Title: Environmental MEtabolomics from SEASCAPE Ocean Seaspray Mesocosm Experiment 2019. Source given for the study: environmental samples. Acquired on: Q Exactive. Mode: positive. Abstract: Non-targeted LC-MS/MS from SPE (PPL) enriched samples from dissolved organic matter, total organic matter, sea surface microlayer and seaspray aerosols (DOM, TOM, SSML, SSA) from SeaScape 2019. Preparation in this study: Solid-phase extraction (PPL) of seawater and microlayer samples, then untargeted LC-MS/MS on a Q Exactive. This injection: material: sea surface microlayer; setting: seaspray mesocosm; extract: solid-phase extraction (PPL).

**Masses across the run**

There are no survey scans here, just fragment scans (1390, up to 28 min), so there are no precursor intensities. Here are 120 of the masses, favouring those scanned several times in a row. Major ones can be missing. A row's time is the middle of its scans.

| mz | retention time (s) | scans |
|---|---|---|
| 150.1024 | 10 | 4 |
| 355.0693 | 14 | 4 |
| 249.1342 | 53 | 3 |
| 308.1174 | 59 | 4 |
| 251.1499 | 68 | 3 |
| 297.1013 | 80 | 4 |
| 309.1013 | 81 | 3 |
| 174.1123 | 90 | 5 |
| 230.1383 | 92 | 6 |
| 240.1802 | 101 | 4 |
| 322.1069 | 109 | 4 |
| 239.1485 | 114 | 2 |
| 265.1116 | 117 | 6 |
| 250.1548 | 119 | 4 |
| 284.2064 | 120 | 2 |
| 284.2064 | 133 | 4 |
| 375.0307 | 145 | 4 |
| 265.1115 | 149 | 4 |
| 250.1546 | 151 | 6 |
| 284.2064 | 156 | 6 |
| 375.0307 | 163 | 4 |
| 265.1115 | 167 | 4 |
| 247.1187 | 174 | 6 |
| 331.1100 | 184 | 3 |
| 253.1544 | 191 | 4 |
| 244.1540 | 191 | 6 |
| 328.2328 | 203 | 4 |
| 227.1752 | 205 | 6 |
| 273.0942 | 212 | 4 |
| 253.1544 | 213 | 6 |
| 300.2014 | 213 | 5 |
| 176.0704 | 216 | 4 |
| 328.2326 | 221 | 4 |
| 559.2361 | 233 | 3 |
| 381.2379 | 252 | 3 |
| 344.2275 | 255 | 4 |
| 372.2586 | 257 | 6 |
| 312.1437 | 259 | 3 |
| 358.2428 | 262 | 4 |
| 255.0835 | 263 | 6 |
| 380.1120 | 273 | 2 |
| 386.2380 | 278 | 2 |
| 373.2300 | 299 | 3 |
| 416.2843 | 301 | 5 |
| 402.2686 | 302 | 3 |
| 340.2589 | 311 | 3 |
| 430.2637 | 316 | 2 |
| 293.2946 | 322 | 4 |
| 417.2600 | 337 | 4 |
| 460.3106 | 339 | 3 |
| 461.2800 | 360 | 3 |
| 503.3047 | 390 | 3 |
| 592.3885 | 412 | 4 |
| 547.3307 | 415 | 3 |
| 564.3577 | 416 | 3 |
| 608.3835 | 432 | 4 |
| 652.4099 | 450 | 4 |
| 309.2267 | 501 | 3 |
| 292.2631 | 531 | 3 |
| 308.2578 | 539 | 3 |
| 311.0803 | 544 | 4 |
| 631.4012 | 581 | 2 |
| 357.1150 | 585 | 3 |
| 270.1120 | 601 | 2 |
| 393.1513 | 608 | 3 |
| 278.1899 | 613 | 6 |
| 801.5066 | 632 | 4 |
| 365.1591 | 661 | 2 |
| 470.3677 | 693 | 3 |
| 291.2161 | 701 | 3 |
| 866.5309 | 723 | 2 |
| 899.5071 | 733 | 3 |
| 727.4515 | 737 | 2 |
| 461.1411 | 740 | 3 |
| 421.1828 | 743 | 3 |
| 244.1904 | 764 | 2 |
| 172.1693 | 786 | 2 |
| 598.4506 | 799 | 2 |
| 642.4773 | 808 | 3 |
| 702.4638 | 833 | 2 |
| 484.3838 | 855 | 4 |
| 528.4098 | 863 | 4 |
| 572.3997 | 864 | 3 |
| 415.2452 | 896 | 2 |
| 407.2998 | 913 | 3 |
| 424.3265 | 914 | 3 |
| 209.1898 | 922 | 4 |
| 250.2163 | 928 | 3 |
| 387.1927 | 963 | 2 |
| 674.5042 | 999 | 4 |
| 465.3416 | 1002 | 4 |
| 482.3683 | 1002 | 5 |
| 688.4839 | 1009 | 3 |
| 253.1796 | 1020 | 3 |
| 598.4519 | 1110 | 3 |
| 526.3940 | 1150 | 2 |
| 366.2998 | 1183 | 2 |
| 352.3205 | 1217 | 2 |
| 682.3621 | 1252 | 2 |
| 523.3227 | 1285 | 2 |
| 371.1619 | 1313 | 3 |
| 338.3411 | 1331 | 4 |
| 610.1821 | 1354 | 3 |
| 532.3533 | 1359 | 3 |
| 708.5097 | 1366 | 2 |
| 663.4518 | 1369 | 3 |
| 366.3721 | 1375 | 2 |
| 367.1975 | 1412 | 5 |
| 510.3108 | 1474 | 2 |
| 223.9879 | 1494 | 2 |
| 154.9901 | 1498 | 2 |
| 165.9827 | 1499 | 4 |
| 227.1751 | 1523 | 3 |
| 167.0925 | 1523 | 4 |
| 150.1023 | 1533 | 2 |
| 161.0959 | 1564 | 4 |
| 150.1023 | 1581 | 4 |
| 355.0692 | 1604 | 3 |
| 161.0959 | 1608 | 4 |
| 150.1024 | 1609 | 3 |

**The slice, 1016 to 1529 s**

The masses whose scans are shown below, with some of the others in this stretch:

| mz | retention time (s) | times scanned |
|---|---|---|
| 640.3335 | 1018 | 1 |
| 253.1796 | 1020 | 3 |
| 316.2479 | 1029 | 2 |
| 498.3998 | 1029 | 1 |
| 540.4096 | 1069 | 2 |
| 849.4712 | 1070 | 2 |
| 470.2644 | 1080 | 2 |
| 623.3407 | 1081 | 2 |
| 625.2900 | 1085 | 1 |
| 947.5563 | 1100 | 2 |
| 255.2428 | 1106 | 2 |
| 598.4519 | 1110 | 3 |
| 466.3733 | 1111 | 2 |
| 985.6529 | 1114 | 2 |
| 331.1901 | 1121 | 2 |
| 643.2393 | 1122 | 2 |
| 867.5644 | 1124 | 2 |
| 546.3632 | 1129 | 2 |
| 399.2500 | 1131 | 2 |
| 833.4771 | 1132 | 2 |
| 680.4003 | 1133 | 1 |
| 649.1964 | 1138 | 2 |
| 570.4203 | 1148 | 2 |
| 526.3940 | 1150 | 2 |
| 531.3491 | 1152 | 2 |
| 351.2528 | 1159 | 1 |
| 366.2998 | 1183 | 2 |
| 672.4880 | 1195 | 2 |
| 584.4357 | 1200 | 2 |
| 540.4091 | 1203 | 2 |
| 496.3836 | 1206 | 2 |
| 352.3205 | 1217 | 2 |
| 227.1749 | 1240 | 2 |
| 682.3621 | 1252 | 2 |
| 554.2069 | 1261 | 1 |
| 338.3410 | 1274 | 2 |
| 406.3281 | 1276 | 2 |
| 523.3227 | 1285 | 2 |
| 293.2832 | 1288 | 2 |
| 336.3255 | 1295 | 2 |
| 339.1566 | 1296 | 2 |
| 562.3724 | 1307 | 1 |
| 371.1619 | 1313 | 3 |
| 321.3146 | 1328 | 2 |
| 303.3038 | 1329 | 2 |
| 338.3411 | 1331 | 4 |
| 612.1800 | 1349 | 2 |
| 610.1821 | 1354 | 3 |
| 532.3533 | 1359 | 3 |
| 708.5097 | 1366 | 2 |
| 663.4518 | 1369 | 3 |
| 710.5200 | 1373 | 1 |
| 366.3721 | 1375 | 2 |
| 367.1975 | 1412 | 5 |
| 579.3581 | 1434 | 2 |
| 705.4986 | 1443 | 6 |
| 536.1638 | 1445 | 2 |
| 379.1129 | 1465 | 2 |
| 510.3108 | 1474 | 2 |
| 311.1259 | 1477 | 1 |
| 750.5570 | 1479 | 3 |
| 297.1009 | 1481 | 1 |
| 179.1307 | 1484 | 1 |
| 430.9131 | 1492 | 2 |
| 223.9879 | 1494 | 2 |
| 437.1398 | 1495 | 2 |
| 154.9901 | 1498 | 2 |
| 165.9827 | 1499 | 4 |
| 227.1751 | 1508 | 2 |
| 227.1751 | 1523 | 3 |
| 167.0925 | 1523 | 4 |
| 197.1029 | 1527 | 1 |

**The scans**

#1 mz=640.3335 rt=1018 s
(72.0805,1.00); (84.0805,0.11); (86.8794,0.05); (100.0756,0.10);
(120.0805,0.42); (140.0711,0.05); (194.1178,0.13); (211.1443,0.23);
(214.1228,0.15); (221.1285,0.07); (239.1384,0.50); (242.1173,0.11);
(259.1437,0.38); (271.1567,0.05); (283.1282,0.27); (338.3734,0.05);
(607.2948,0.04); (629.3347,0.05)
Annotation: Best ion formula, uncertain: C33H46N5O8+.
Annotated peaks: 283.1282 C13H19N2O5+; 259.1437 C15H19N2O2+; 242.1173 C15H16NO2+; 239.1384 C12H19N2O3+; 221.1285 C12H17N2O2+; 214.1228 C14H16NO+; 211.1443 C11H19N2O2+; 194.1178 C11H16NO2+; 140.0711 C7H10NO2+; 120.0805 C8H10N+; 100.0756 C5H10NO+; 84.0805 C5H10N+; 72.0805 C4H10N+

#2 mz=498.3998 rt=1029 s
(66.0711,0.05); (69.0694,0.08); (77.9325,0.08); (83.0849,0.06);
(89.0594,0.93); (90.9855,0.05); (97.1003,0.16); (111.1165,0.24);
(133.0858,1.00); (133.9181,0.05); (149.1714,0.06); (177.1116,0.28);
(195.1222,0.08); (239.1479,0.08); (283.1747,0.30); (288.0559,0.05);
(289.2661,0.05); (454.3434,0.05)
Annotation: Best ion formula, uncertain: C25H56NO8+.
Possible structures for C25H52O8 [M+NH4]+ (probability): OCCCCCCCCCCCCCOCCOCCOCCOCCOCCOCCO (in silico) (0.09); CCCCCCCCCCCC(O)COCCOCCOCCOCCOCCOCCO (in silico) (0.03); something else (0.88)
Annotated peaks: 283.1747 C12H27O7+; 239.1479 C10H23O6+; 195.1222 C8H19O5+; 177.1116 C8H17O4+; 133.0858 C6H13O3+; 111.1165 C8H15+; 97.1003 C7H13+; 89.0594 C4H9O2+; 83.0849 C6H11+; 69.0694 C5H9+

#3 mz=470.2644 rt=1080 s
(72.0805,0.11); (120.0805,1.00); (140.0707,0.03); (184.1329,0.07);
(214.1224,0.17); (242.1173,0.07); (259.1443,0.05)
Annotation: Best ion formula, uncertain: C26H36N3O5+.
Annotated peaks: 259.1443 C15H19N2O2+; 242.1173 C15H16NO2+; 214.1224 C14H16NO+; 184.1329 C10H18NO2+; 120.0805 C8H10N+; 72.0805 C4H10N+

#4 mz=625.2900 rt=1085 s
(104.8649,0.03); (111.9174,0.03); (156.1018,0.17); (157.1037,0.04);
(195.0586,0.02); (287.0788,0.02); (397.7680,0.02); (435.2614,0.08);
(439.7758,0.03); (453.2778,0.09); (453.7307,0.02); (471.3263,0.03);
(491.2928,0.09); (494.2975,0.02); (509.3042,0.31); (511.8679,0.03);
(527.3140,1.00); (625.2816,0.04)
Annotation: Mass differences fit H3PO4 to 527.3140. Low-mass fragments fit 156.1018 C8H14NO2+.

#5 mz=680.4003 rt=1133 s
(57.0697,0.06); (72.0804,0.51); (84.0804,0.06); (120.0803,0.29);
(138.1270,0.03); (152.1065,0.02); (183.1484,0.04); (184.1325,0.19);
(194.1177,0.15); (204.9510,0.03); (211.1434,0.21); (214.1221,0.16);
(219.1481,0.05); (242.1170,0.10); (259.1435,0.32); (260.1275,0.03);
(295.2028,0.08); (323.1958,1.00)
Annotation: Best ion formula, uncertain: C36H58NO11+. Another ion of the same compound would help confirm this.

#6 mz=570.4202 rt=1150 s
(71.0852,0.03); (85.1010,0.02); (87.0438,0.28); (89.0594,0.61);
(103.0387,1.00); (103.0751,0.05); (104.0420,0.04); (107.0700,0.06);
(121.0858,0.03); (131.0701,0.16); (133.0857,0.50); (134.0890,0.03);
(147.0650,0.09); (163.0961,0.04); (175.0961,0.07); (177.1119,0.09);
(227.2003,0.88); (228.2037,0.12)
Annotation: Ion C28H60NO10+, likely [M+NH4]+ of C28H56O10; structure open. This scan alone may not settle the call.
Possible structures for C28H56O10 [M+NH4]+ (probability): CCCCCCCCCCCCOC(=O)COCCOCCOCCOCCOCCOCCOCCO (in silico) (0.10); CCCCCCCCCCCCOCCOCCOCCOCCOCCOCCOCCOCC(=O)O (0.05); something else (0.85)
Annotated peaks: 227.2003 C14H27O2+; 177.1119 C8H17O4+; 175.0961 C8H15O4+; 163.0961 C7H15O4+; 147.0650 C6H11O4+; 133.0857 C6H13O3+; 131.0701 C6H11O3+; 107.0700 C4H11O3+; 103.0751 C5H11O2+; 103.0387 C4H7O3+; 89.0594 C4H9O2+; 87.0438 C4H7O2+

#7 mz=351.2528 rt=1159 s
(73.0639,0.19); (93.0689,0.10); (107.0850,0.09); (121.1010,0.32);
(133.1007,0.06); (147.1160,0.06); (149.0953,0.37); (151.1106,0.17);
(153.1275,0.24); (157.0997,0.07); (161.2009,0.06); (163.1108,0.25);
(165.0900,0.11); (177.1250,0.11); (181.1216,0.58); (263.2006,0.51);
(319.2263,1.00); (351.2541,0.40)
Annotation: Ion C21H35O4+, likely [M+H]+ of C21H34O4; structure open.
Annotated peaks: 351.2541 C21H35O4+ precursor; 319.2263 C20H31O3+ (loss of CH4O); 263.2006 C17H27O2+ (loss of C4H8O2); 181.1216 C11H17O2+; 165.0900 C10H13O2+; 163.1108 C11H15O+; 153.1275 C10H17O+; 151.1106 C10H15O+; 149.0953 C10H13O+; 147.1160 C11H15+; 133.1007 C10H13+; 121.1010 C9H13+; 107.0850 C8H11+; 93.0689 C7H9+; 73.0639 C4H9O+

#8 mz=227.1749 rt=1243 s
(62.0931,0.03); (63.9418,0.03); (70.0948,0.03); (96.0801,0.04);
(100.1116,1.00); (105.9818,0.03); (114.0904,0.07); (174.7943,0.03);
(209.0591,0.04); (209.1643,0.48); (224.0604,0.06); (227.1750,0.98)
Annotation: Ion formula C12H23N2O2+; adduct and structure open.
Annotated peaks: 227.1750 C12H23N2O2+ precursor; 209.1643 C12H21N2O+ (loss of H2O); 114.0904 C6H12NO+; 100.1116 C6H14N+

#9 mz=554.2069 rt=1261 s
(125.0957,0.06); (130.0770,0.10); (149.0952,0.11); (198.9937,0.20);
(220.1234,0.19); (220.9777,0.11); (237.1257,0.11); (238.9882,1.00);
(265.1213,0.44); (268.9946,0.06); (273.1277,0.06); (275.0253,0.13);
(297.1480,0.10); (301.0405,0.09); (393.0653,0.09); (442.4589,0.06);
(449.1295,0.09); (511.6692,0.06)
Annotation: Tentative formulas, best first: C22H36NO15+ 0.81. Assuming C22H36NO15+: assigned ions: 449.1295 C18H25O13+, 393.0653 C14H17O13+, 301.0405 C8H13O12+, 297.1480 C19H21O3+, 273.1277 C20H17O+, 265.1213 C18H17O2+, 237.1257 C17H17O+, 149.0952 C10H13O+, 125.0957 C8H13O+.

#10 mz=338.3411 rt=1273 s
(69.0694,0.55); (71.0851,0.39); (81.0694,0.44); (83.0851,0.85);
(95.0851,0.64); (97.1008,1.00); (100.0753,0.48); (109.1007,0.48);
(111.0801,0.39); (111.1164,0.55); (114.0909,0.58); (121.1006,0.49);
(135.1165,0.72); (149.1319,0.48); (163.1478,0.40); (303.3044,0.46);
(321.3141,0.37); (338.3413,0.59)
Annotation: C22H43NO, seen as [M+H]+: FA 22:1 amide. (fatty acid amide).
Annotated peaks: 338.3413 C22H44NO+ precursor; 321.3141 C22H41O+ (loss of NH3); 303.3044 C22H39+ (loss of H2O + NH3); 163.1478 C12H19+; 149.1319 C11H17+; 135.1165 C10H15+; 121.1006 C9H13+; 114.0909 C6H12NO+; 111.1164 C8H15+; 111.0801 C7H11O+; 109.1007 C8H13+; 100.0753 C5H10NO+; 97.1008 C7H13+; 95.0851 C7H11+; 83.0851 C6H11+; 81.0694 C6H9+; 71.0851 C5H11+; 69.0694 C5H9+

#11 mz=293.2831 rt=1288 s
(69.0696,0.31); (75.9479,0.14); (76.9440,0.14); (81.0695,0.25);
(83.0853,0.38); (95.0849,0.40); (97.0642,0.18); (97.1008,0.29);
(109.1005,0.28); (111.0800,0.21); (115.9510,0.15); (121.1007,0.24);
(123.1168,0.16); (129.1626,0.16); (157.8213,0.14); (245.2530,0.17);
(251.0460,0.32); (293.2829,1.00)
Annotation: Ion formula C20H37O+; adduct and structure open.
Annotated peaks: 293.2829 C20H37O+ precursor; 129.1626 C9H21+; 123.1168 C9H15+; 121.1007 C9H13+; 111.0800 C7H11O+; 109.1005 C8H13+; 97.1008 C7H13+; 97.0642 C6H9O+; 95.0849 C7H11+; 83.0853 C6H11+; 81.0695 C6H9+; 69.0696 C5H9+

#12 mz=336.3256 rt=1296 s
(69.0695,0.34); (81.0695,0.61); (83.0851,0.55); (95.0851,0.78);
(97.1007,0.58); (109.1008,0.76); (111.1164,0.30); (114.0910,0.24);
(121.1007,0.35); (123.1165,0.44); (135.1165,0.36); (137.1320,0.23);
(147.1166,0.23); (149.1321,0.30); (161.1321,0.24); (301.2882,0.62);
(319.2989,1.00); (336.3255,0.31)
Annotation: Ion C22H42NO+, likely [M+H]+ of C22H41NO; structure open.
Annotated peaks: 336.3255 C22H42NO+ precursor; 319.2989 C22H39O+ (loss of NH3); 301.2882 C22H37+ (loss of H2O + NH3); 161.1321 C12H17+; 149.1321 C11H17+; 147.1166 C11H15+; 137.1320 C10H17+; 135.1165 C10H15+; 123.1165 C9H15+; 121.1007 C9H13+; 114.0910 C6H12NO+; 111.1164 C8H15+; 109.1008 C8H13+; 97.1007 C7H13+; 95.0851 C7H11+; 83.0851 C6H11+; 81.0695 C6H9+; 69.0695 C5H9+

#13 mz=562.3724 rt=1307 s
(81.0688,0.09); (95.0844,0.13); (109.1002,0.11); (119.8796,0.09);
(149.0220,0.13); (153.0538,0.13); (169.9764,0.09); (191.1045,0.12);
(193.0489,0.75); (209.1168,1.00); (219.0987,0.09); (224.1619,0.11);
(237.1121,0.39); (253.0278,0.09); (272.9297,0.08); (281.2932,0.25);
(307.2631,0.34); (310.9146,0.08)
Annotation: Best ion formula, uncertain: C32H52NO7+.
Annotated peaks: 307.2631 C20H35O2+; 237.1121 C13H17O4+; 209.1168 C12H17O3+; 193.0489 C10H9O4+; 153.0538 C8H9O3+; 149.0220 C8H5O3+; 109.1002 C8H13+; 95.0844 C7H11+; 81.0688 C6H9+

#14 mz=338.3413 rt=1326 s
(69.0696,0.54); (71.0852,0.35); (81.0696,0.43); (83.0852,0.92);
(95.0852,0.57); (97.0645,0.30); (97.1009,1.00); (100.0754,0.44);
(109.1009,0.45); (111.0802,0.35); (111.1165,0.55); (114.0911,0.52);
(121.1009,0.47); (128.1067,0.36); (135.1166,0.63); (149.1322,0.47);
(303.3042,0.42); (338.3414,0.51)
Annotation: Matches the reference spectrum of FA 22:1 amide: C22H43NO, ion [M+H]+. (fatty acid amide).
Annotated peaks: 338.3414 C22H44NO+ precursor; 303.3042 C22H39+ (loss of H2O + NH3); 149.1322 C11H17+; 135.1166 C10H15+; 128.1067 C7H14NO+; 121.1009 C9H13+; 114.0911 C6H12NO+; 111.1165 C8H15+; 111.0802 C7H11O+; 109.1009 C8H13+; 100.0754 C5H10NO+; 97.1009 C7H13+; 97.0645 C6H9O+; 95.0852 C7H11+; 83.0852 C6H11+; 81.0696 C6H9+; 71.0852 C5H11+; 69.0696 C5H9+

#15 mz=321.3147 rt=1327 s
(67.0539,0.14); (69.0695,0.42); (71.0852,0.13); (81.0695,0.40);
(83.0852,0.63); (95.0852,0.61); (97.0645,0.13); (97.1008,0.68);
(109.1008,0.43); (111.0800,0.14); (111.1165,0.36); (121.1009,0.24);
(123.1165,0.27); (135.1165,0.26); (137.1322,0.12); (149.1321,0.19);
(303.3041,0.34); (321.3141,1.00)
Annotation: Comes out with scan 14, and the two masses fit one molecule, C22H43NO, as [M+H]+ there and [M+H-NH3]+ here. The ion is then C22H41O+.
Annotated peaks: 321.3141 C22H41O+ precursor; 303.3041 C22H39+ (loss of H2O); 149.1321 C11H17+; 137.1322 C10H17+; 135.1165 C10H15+; 123.1165 C9H15+; 121.1009 C9H13+; 111.1165 C8H15+; 111.0800 C7H11O+; 109.1008 C8H13+; 97.1008 C7H13+; 97.0645 C6H9O+; 95.0852 C7H11+; 83.0852 C6H11+; 81.0695 C6H9+; 71.0852 C5H11+; 69.0695 C5H9+; 67.0539 C5H7+

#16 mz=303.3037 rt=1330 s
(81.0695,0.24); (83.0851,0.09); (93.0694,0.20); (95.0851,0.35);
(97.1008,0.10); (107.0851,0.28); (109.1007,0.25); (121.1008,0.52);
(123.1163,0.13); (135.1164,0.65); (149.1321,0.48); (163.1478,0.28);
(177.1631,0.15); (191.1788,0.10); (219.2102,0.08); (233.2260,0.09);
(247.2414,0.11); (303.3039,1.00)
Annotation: Ion formula C22H39+; adduct and structure open. May be an in-source fragment.
Annotated peaks: 303.3039 C22H39+ precursor; 247.2414 C18H31+ (loss of C4H8); 233.2260 C17H29+ (loss of C5H10); 219.2102 C16H27+ (loss of C6H12); 191.1788 C14H23+; 177.1631 C13H21+; 163.1478 C12H19+; 149.1321 C11H17+; 135.1164 C10H15+; 123.1163 C9H15+; 121.1008 C9H13+; 109.1007 C8H13+; 107.0851 C8H11+; 97.1008 C7H13+; 95.0851 C7H11+; 93.0694 C7H9+; 83.0851 C6H11+; 81.0695 C6H9+

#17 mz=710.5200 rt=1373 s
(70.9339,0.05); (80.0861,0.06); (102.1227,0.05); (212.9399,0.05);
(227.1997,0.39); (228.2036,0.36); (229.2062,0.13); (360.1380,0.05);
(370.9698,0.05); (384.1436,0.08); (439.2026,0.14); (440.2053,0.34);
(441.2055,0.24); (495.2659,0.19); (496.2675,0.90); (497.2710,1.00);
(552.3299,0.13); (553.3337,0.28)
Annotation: Tentative formulas, best first: C40H72NO9+ 0.45.

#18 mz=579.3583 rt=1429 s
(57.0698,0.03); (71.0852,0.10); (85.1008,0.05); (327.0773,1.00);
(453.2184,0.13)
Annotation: Ion C36H52O4P+, likely [M+H]+ of C36H51O4P; structure open.
Possible structures for C36H51O4P [M+H]+ (probability): bis(4-nonylphenyl) phenyl phosphate, CCCCCCCCCc1ccc(OP(=O)(Oc2ccccc2)Oc2ccc(CCCCCCCCC)cc2)cc1 (0.05); bis(2-nonylphenyl) phenyl phosphate, CCCCCCCCCc1ccccc1OP(=O)(Oc1ccccc1)Oc1ccccc1CCCCCCCCC (0.05); something else (0.90)
Annotated peaks: 453.2184 C27H34O4P+; 327.0773 C18H16O4P+; 85.1008 C6H13+; 71.0852 C5H11+

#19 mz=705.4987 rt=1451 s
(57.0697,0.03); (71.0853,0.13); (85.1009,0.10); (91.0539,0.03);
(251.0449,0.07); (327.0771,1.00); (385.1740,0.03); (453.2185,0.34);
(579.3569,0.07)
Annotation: Best ion formula, uncertain: C45H70O4P+. Class: Organic phosphoric acids and derivatives.
Possible structures for C45H69O4P [M+H]+ (probability): tris(2-nonylphenyl) phosphate, CCCCCCCCCc1ccccc1OP(=O)(Oc1ccccc1CCCCCCCCC)Oc1ccccc1CCCCCCCCC (0.09); tris[2-(7-methyloctyl)phenyl] phosphate, CC(C)CCCCCCc1ccccc1OP(=O)(Oc1ccccc1CCCCCCC(C)C)Oc1ccccc1CCCCCCC(C)C (0.07); tris(4-nonylphenyl) phosphate, CCCCCCCCCc1ccc(OP(=O)(Oc2ccc(CCCCCCCCC)cc2)Oc2ccc(CCCCCCCCC)cc2)cc1 (0.07); CCCCCCC(C)(C)c1ccc(OP(=O)(Oc2ccc(C(C)(C)CCCCCC)cc2)Oc2ccc(C(C)(C)CCCCCC)cc2)cc1 (in silico) (0.04); something else (0.73)
Annotated peaks: 579.3569 C36H52O4P+; 453.2185 C27H34O4P+; 327.0771 C18H16O4P+; 85.1009 C6H13+; 71.0853 C5H11+

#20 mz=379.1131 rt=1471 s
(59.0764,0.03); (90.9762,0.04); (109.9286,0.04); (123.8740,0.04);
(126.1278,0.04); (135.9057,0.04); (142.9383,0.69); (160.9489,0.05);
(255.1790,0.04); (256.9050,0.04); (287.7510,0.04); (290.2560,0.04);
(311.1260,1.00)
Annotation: Best ion formula, uncertain: C15H29ClNaO3S2+. Another ion of the same compound would help confirm this.
Annotated peaks: 311.1260 C14H28ClOS2+ (loss of CHNaO2); 142.9383 C2H4ClOS2+

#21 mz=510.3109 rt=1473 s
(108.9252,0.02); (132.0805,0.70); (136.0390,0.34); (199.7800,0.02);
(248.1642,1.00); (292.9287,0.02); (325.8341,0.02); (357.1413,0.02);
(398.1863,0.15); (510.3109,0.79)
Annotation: [M+H]+ of C33H39N3O2, probably Cyasorb, CCCCCCCCOc1ccc(-c2nc(-c3ccc(C)cc3C)nc(-c3ccc(C)cc3C)n2)c(O)c1.
Possible structures for C33H39N3O2 [M+H]+ (probability): Cyasorb, CCCCCCCCOc1ccc(-c2nc(-c3ccc(C)cc3C)nc(-c3ccc(C)cc3C)n2)c(O)c1 (0.82); CCCCC(CC)COc1ccc(-c2nc(-c3ccc(C)cc3C)nc(-c3ccc(C)cc3C)n2)c(O)c1 (0.03); something else (0.15)
Annotated peaks: 510.3109 C33H40N3O2+ precursor; 398.1863 C25H24N3O2+; 248.1642 C15H22NO2+; 136.0390 C7H6NO2+; 132.0805 C9H10N+

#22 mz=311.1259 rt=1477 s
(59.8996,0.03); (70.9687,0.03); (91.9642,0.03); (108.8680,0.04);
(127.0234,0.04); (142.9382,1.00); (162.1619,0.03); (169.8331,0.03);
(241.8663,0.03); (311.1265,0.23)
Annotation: Ion formula C14H28ClOS2+; adduct and structure open. This scan alone may not settle the call.
Annotated peaks: 311.1265 C14H28ClOS2+ precursor; 142.9382 C2H4ClOS2+

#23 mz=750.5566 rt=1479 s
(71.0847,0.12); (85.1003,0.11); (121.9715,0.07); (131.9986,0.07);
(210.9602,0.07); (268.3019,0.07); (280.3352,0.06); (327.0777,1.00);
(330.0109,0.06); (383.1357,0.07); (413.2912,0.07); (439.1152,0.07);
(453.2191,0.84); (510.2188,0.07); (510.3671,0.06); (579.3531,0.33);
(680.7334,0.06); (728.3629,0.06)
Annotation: Low-mass fragments fit 85.1003 C6H13+, 71.0847 C5H11+.

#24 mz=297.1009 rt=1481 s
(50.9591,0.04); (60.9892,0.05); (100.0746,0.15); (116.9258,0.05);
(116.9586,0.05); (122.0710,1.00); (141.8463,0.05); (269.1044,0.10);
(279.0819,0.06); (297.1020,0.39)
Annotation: Low-mass fragments fit 122.0710 C6H8N3+. Tentative formulas, best first: C12H17N4O3S+ 0.08.

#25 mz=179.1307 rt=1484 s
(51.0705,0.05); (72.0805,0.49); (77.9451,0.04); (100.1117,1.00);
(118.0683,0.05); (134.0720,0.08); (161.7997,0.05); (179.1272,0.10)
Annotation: Low-mass fragments fit 100.1117 C6H14N+, 72.0805 C4H10N+.

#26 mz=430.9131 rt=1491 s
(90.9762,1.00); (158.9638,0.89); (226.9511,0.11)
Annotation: Likely salt cluster ion.

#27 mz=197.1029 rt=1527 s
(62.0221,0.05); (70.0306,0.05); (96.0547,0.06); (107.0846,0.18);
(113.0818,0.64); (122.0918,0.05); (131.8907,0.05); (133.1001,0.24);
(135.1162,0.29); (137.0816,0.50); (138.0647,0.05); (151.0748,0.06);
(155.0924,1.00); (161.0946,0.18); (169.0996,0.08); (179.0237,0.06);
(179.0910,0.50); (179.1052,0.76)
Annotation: Ion formula C8H13N4O2+; adduct and structure open. This scan alone may not settle the call.

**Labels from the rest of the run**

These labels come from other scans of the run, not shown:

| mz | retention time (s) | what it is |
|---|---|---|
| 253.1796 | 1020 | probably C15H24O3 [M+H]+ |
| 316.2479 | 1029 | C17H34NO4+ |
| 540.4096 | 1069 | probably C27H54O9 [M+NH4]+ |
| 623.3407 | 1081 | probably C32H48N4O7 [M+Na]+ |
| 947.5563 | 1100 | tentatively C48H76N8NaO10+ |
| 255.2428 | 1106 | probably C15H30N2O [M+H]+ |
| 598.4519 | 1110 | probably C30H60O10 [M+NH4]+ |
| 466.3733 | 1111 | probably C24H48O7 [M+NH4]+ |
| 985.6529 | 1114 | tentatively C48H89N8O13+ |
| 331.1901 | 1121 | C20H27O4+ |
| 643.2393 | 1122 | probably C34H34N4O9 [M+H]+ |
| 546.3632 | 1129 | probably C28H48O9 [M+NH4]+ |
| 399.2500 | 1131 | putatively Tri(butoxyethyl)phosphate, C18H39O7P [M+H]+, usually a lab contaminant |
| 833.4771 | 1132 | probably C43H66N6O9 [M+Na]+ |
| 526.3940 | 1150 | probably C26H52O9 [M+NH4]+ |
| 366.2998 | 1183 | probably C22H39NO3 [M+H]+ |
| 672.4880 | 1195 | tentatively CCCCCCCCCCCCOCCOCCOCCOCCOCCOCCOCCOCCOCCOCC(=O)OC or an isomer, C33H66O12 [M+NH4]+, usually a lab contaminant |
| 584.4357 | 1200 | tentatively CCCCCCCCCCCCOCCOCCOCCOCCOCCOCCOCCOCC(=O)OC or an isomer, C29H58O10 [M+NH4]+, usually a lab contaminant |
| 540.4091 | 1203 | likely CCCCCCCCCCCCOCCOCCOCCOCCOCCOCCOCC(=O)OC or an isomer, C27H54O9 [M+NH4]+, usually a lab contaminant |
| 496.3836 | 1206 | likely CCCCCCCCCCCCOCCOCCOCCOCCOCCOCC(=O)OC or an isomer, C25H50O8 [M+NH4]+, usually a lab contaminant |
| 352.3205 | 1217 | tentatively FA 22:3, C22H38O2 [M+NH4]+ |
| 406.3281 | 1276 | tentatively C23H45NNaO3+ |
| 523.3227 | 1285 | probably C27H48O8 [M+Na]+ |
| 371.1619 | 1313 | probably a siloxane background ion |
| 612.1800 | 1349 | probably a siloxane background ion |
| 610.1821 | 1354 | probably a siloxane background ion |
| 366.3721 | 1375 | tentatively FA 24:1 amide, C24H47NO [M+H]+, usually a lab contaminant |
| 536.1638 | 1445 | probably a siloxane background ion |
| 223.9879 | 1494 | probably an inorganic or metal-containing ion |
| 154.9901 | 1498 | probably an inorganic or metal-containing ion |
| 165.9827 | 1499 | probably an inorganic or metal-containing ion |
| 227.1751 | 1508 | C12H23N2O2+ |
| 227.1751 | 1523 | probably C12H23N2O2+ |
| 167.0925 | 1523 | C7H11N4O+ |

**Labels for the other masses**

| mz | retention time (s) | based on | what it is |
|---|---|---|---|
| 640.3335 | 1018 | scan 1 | tentatively C33H46N5O8+ |
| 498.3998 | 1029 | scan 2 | tentatively C25H56NO8+ |
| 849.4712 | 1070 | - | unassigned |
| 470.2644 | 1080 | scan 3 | tentatively C26H36N3O5+ |
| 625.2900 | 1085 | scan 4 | unassigned |
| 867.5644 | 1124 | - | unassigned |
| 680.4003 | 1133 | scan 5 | tentatively C36H58NO11+ |
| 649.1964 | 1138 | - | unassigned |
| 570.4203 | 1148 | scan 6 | probably C28H56O10 [M+NH4]+ |
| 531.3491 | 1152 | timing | probably [M+Na]+ of the molecule that gives 526.3940 (C26H52O9) |
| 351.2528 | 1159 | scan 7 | probably C21H34O4 [M+H]+ |
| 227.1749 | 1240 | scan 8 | C12H23N2O2+ |
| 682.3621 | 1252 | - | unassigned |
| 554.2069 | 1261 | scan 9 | unassigned |
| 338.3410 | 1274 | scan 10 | putatively FA 22:1 amide, C22H43NO [M+H]+, usually a lab contaminant |
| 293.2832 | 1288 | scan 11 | C20H37O+ |
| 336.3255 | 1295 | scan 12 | probably C22H41NO [M+H]+ |
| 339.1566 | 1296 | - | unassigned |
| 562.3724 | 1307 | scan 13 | tentatively C32H52NO7+ |
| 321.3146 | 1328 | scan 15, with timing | probably [M+H-NH3]+ of the molecule that gives 338.3411 (putatively FA 22:1 amide), usually a lab contaminant |
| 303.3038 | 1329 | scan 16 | C22H39+ |
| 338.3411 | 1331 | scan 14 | putatively FA 22:1 amide, C22H43NO [M+H]+, usually a lab contaminant |
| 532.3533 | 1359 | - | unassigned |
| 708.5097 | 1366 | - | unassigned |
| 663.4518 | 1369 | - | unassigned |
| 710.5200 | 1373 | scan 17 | unassigned |
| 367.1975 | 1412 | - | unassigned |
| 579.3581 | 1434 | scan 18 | probably C36H51O4P [M+H]+ |
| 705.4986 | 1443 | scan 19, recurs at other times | tentatively C45H70O4P+ (perhaps background, or a peak's tail) |
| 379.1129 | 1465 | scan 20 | tentatively C15H29ClNaO3S2+ |
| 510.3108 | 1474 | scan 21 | likely Cyasorb, C33H39N3O2 [M+H]+, usually a lab contaminant |
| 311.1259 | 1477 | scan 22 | probably C14H28ClOS2+ |
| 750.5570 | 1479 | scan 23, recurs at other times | unassigned (perhaps background, or a peak's tail) |
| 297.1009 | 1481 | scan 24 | unassigned |
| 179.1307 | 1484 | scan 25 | unassigned |
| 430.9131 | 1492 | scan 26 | probably a salt cluster ion |
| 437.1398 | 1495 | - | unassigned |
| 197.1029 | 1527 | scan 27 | probably C8H13N4O2+ |

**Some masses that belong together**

- At 1150 s, 2 masses probably come from one molecule, C26H52O9: 526.3940 [M+NH4]+ and 531.3491 [M+Na]+.
- At 1331 s, 2 masses probably come from one molecule, putatively FA 22:1 amide (C22H43NO), usually a lab contaminant: 338.3411 [M+H]+ and 321.3146 [M+H-NH3]+.